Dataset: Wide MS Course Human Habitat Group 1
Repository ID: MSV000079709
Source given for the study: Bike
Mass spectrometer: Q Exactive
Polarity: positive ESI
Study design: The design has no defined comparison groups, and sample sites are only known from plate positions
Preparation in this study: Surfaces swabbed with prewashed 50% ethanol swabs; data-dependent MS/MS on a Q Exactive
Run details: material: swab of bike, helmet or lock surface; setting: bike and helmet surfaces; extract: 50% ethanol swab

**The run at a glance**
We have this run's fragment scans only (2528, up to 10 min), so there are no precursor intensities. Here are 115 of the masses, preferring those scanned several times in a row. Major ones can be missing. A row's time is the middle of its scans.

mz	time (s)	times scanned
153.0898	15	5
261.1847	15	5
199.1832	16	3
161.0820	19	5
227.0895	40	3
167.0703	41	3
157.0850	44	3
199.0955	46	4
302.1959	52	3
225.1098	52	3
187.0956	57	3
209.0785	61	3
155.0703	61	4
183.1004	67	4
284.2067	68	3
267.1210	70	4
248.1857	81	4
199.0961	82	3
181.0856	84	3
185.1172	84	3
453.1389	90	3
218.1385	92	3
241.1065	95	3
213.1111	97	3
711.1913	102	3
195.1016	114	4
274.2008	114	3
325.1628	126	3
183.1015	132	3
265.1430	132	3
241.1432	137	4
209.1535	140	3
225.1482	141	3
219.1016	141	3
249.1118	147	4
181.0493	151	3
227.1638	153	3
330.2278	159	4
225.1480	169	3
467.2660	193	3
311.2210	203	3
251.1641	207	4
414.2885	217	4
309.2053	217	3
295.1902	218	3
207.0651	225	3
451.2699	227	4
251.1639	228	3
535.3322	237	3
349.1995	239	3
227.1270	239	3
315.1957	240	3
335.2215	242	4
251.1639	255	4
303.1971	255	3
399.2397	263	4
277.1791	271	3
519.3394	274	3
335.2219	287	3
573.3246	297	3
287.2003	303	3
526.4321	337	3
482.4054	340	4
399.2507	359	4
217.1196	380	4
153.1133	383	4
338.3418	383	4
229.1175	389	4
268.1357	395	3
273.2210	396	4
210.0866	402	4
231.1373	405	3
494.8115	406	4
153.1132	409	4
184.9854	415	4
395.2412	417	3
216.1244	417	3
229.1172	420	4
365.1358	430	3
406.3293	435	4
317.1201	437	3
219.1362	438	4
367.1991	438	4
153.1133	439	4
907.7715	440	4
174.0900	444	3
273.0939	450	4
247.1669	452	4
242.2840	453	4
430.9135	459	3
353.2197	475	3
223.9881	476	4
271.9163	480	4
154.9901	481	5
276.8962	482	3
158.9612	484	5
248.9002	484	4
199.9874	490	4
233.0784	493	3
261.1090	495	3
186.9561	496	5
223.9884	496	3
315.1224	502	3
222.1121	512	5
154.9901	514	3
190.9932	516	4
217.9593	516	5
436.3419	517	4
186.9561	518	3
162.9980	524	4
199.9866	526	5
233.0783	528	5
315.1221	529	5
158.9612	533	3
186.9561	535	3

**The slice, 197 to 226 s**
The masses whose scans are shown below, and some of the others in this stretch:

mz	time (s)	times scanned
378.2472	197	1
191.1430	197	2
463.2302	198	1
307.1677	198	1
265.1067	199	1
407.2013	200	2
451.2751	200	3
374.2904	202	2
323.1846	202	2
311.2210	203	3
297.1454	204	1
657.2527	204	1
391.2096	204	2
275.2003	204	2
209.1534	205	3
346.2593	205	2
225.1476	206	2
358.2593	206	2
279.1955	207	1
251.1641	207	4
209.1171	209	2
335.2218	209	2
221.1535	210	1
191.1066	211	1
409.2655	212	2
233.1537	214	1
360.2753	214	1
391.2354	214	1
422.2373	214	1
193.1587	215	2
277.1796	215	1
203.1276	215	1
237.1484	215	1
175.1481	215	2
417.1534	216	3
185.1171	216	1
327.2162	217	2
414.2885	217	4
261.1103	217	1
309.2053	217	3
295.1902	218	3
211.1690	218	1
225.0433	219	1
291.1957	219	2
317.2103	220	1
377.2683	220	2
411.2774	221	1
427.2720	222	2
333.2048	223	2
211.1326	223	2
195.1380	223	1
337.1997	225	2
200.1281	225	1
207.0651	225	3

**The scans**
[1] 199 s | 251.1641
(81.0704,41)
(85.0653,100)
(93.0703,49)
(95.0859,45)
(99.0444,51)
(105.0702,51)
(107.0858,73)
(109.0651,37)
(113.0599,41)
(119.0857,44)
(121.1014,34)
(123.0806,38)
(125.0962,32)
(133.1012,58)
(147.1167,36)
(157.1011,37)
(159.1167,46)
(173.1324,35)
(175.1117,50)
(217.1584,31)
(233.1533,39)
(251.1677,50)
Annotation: Composition C15H23O3+; not identified further. Confidence 1.00.

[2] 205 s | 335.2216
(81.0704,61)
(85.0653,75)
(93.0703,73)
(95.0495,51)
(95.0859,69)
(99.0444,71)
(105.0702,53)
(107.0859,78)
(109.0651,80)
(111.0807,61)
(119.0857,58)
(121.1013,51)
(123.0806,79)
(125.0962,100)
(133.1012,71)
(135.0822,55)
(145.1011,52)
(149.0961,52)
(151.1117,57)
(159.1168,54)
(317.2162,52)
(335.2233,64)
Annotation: Composition C20H31O4+; not identified further. Confidence 1.00.

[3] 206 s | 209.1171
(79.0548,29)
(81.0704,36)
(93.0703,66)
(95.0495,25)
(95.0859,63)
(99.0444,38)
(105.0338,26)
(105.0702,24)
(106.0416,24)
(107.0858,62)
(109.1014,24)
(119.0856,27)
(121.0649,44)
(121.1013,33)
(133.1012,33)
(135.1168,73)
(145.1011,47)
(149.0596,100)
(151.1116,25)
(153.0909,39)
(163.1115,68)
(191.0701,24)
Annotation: Composition C12H17O3+; not identified further. Confidence 0.99.

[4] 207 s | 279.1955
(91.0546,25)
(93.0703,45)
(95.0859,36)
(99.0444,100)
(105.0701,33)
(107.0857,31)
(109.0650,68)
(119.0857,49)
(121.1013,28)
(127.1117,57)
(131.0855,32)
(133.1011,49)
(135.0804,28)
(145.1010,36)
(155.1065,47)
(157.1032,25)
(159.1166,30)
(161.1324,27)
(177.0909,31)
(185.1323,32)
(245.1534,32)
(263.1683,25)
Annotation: Composition C17H27O3+; not identified further. Confidence 1.00.

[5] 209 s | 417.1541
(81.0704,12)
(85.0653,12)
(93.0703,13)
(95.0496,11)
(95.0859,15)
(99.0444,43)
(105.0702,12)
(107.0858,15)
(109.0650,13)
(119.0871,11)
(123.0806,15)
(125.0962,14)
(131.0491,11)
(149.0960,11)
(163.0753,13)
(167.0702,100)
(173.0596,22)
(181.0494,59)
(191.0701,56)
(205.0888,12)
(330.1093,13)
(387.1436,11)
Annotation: Composition C22H25O8+; not identified further. Confidence 0.96.

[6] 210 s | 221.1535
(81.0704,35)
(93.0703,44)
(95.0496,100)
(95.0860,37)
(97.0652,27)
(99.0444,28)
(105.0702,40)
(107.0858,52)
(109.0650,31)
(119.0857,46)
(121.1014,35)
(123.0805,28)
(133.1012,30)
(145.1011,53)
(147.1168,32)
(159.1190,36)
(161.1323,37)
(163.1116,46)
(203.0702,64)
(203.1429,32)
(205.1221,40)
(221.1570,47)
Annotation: Composition C14H21O2+; not identified further. Confidence 1.00.

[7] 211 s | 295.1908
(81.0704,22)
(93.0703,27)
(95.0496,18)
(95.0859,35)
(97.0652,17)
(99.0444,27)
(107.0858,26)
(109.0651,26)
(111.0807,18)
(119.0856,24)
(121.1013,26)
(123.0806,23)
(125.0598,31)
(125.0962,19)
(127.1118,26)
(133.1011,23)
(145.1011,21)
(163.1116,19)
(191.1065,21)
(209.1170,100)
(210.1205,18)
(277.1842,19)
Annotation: Composition C17H27O4+; not identified further. Confidence 1.00.

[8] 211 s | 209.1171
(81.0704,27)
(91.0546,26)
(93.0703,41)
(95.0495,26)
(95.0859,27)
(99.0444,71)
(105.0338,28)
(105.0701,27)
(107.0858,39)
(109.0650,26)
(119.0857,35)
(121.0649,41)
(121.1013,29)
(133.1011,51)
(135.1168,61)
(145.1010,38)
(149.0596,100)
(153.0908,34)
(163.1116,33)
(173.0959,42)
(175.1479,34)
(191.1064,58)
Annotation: Composition C12H17O3+; not identified further. Confidence 0.99.

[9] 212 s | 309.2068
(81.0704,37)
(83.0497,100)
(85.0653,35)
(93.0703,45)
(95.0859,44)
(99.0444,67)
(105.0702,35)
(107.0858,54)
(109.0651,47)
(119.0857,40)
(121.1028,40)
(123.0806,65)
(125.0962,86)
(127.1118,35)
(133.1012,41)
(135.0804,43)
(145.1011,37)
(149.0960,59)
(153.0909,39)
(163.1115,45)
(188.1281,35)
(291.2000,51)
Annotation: Composition C18H29O4+; not identified further. Confidence 1.00.

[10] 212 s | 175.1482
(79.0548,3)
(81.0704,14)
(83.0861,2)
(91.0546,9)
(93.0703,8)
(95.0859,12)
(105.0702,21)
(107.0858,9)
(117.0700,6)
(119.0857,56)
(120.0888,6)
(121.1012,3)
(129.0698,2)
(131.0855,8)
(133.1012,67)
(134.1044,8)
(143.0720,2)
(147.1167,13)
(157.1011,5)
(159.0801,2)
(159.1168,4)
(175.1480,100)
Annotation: Composition C13H19+; not identified further. Confidence 1.00.
Ranked candidates for C13H20O [M+H-H2O]+: 2,5,5-trimethyl-1,3,6,7-tetrahydronaphthalen-2-ol, CC1(O)CC=C2C(=CCCC2(C)C)C1 0.12; CC1=CC2=CC(O)CC(C)(C)C2CC1 (in silico) 0.03; other 0.85

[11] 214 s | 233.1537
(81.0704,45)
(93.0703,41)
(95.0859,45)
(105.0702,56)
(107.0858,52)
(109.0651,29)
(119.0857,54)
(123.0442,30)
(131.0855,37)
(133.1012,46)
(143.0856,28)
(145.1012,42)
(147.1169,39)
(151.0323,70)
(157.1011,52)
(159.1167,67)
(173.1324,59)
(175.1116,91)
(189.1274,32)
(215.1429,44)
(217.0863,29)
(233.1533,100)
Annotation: Composition C15H21O2+; not identified further. Confidence 1.00.

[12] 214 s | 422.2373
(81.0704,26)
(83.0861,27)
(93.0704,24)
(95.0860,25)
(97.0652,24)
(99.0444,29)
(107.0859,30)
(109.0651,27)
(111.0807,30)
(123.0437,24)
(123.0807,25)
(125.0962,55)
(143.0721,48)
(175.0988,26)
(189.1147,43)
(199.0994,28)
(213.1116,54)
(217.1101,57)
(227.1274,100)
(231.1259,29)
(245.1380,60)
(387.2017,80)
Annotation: Composition C19H36NO9+; not identified further. Confidence 1.00. Likely class: Glycerolipids.

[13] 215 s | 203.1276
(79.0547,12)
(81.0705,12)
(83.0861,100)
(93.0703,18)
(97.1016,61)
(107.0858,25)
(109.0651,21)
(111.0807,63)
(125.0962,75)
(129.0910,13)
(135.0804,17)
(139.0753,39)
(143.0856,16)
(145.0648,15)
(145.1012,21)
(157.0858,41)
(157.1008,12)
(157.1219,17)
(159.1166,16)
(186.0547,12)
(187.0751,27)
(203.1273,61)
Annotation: Composition C10H19O4+; not identified further. Confidence 1.00.

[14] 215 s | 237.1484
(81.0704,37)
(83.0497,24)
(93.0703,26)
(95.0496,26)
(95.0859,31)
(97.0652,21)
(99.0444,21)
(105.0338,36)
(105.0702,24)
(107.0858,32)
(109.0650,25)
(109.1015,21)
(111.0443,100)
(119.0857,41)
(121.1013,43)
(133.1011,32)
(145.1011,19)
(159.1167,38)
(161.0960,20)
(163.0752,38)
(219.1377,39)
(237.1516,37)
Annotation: C14H21O3+; most likely C14H20O3 as [M+H]+. No structure assigned. Confidence 0.86.

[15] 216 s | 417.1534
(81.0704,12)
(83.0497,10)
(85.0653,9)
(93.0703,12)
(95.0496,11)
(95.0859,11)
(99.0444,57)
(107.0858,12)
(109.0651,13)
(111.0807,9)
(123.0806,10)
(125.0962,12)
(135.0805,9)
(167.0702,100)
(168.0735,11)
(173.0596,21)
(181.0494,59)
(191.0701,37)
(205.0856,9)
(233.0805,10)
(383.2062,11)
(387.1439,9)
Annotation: Composition C22H25O8+; not identified further. Confidence 0.96.

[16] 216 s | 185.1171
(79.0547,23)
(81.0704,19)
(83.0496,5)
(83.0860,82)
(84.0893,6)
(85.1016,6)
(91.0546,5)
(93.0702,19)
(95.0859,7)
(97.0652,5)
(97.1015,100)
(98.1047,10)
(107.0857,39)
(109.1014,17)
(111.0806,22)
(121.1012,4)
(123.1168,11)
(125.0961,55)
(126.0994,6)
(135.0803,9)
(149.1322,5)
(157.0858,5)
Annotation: [M+H-H2O]+ of C10H18O4; best candidate, uncertain: COC(=O)CCCCCCCC(=O)O. Confidence 0.58.
Ranked candidates for C10H18O4 [M+H-H2O]+: COC(=O)CCCCCCCC(=O)O 0.58; Sebacic acid, O=C(O)CCCCCCCCC(=O)O 0.06; other 0.36

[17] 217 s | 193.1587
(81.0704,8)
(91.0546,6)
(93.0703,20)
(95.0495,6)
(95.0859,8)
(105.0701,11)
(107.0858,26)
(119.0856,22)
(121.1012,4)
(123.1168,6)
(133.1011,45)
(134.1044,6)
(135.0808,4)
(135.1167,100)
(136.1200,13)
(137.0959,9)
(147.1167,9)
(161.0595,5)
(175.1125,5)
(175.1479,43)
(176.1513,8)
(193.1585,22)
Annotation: C13H21O+; most likely C13H20O as [M+H]+. No structure assigned. Confidence 0.80.
Ranked candidates for C13H20O [M+H]+: Ionone, CC(=O)C=CC1C(C)=CCCC1(C)C 0.10; 1-(3-methyl-6-prop-1-en-2-ylcyclohex-2-en-1-yl)propan-2-one, C=C(C)C1CCC(C)=CC1CC(C)=O 0.05; pseudoionone, CC(=O)C=CC=C(C)CCC=C(C)C 0.04; other 0.81

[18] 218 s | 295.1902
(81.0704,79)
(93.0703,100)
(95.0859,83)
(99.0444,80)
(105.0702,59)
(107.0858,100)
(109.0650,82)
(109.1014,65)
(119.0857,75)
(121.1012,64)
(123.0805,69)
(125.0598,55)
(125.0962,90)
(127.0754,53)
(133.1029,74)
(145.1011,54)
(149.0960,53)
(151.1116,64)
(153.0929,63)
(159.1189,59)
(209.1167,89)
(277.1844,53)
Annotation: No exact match. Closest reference: FA 18:3;O2 ([M+H-H2O]+ 293.2111), shifted by +1.9793 (+O -CH2). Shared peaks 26, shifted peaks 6. That gives C17H27O4+. Treat the relationship as a lead only.

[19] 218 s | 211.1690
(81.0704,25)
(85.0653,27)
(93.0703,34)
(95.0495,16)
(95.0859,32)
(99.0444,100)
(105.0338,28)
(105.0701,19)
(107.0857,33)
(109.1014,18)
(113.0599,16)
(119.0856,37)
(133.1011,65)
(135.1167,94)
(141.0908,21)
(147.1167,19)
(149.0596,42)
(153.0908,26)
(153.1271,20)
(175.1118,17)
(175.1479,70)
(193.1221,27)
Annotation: C13H23O2+; most likely C13H22O2 as [M+H]+. No structure assigned. Confidence 0.98.

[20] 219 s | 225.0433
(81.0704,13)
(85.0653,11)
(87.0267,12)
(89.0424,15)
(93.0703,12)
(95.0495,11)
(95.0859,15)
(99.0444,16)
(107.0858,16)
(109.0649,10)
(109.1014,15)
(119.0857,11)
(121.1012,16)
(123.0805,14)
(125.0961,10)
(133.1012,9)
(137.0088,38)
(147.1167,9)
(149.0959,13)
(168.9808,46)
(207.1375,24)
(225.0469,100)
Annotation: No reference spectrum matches. Formula: undetermined. Precursor loses C4H8 to 168.9808. By mass alone: 99.0444 C5H7O2+, 95.0495 C6H7O+, 93.0703 C7H9+, 85.0653 C5H9O+, 81.0704 C6H9+.

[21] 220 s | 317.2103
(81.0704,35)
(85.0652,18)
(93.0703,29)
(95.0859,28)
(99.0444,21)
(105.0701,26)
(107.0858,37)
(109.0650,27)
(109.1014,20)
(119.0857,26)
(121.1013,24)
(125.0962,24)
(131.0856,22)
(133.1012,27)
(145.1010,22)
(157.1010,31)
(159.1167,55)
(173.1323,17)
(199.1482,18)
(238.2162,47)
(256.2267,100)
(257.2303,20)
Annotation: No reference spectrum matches. Formula: undetermined. By mass alone: 159.1167 C12H15+, 157.1010 C12H13+, 107.0858 C8H11+, 93.0703 C7H9+, 81.0704 C6H9+.

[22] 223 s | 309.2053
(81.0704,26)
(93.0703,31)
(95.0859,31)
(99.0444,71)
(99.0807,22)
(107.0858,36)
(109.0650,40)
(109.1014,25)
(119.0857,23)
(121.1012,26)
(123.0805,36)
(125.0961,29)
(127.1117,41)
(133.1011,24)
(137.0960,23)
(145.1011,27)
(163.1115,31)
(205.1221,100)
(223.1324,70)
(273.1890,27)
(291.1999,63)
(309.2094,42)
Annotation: Composition C18H29O4+; not identified further. Confidence 0.99.

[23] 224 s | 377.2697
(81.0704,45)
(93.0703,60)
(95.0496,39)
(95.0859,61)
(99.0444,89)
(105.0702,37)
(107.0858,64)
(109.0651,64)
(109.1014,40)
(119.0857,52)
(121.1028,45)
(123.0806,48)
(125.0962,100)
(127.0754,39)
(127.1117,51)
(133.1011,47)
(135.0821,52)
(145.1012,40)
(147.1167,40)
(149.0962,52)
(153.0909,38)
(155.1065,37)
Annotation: Level 3: related to the [M+H]+ ion of 5-(1,2,4a,5-tetramethyl-7-oxo-3,4,8,8a-tetrahydro-2H-naphthalen-1-yl)-3-methylpentanoic acid, CC1=CC(=O)CC2C1(C)CCC(C)C2(C)CCC(C)CC(=O)O, with +C3H4O (+56.0262 Da). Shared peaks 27, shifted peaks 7. Ion C23H37O4+, neutral C23H36O4. The scaffold is a hypothesis.

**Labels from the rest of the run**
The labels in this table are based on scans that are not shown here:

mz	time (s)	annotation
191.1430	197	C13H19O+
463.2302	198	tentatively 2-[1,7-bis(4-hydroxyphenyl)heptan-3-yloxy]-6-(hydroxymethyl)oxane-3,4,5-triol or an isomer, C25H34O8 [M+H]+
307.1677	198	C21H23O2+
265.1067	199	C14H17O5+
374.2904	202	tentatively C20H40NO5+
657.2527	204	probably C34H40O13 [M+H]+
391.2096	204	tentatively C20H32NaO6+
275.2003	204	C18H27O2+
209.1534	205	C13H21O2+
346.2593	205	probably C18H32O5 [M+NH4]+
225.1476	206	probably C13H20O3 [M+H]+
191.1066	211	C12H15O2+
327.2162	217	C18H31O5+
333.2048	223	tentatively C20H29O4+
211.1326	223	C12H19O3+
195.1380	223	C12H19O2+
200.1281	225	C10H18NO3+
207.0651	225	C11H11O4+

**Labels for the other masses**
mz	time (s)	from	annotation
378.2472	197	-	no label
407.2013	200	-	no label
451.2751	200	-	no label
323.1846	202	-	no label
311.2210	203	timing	probably [M+H-H2O]+ of the molecule that gives 346.2593 (C18H32O5)
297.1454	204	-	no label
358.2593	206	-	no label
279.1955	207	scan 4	C17H27O3+
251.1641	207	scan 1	C15H23O3+
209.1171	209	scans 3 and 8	C12H17O3+
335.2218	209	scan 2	C20H31O4+
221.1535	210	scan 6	C14H21O2+
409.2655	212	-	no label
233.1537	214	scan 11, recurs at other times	C15H21O2+ (perhaps background, or a peak's tail)
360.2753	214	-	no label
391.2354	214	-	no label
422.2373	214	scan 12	C19H36NO9+
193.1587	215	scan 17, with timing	probably [M+H-H2O]+ of the molecule that gives 211.1690 (C13H22O2)
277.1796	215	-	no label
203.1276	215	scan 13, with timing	probably [M+H]+ of the molecule that gives 185.1171 (tentatively COC(=O)CCCCCCCC(=O)O)
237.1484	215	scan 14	probably C14H20O3 [M+H]+
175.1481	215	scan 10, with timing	probably [M+H-2H2O]+ of the molecule that gives 211.1690 (C13H22O2)
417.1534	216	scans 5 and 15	C22H25O8+
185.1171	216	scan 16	tentatively COC(=O)CCCCCCCC(=O)O, C10H18O4 [M+H-H2O]+
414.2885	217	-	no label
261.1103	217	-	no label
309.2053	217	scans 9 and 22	C18H29O4+
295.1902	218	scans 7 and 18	C17H27O4+
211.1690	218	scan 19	probably C13H22O2 [M+H]+
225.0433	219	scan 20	no label
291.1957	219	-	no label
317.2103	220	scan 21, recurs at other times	no label (perhaps background, or a peak's tail)
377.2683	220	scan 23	probably C23H36O4 [M+H]+
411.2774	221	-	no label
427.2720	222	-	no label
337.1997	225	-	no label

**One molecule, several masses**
- At 205 s, 2 masses probably come from one molecule, C18H32O5: 346.2593 [M+NH4]+ and 311.2210 [M+H-H2O]+.
- At 216 s, 2 masses probably come from one molecule, tentatively COC(=O)CCCCCCCC(=O)O (C10H18O4): 185.1171 [M+H-H2O]+ and 203.1276 [M+H]+.
- At 218 s, 3 masses probably come from one molecule, C13H22O2: 211.1690 [M+H]+, 193.1587 [M+H-H2O]+ and 175.1481 [M+H-2H2O]+.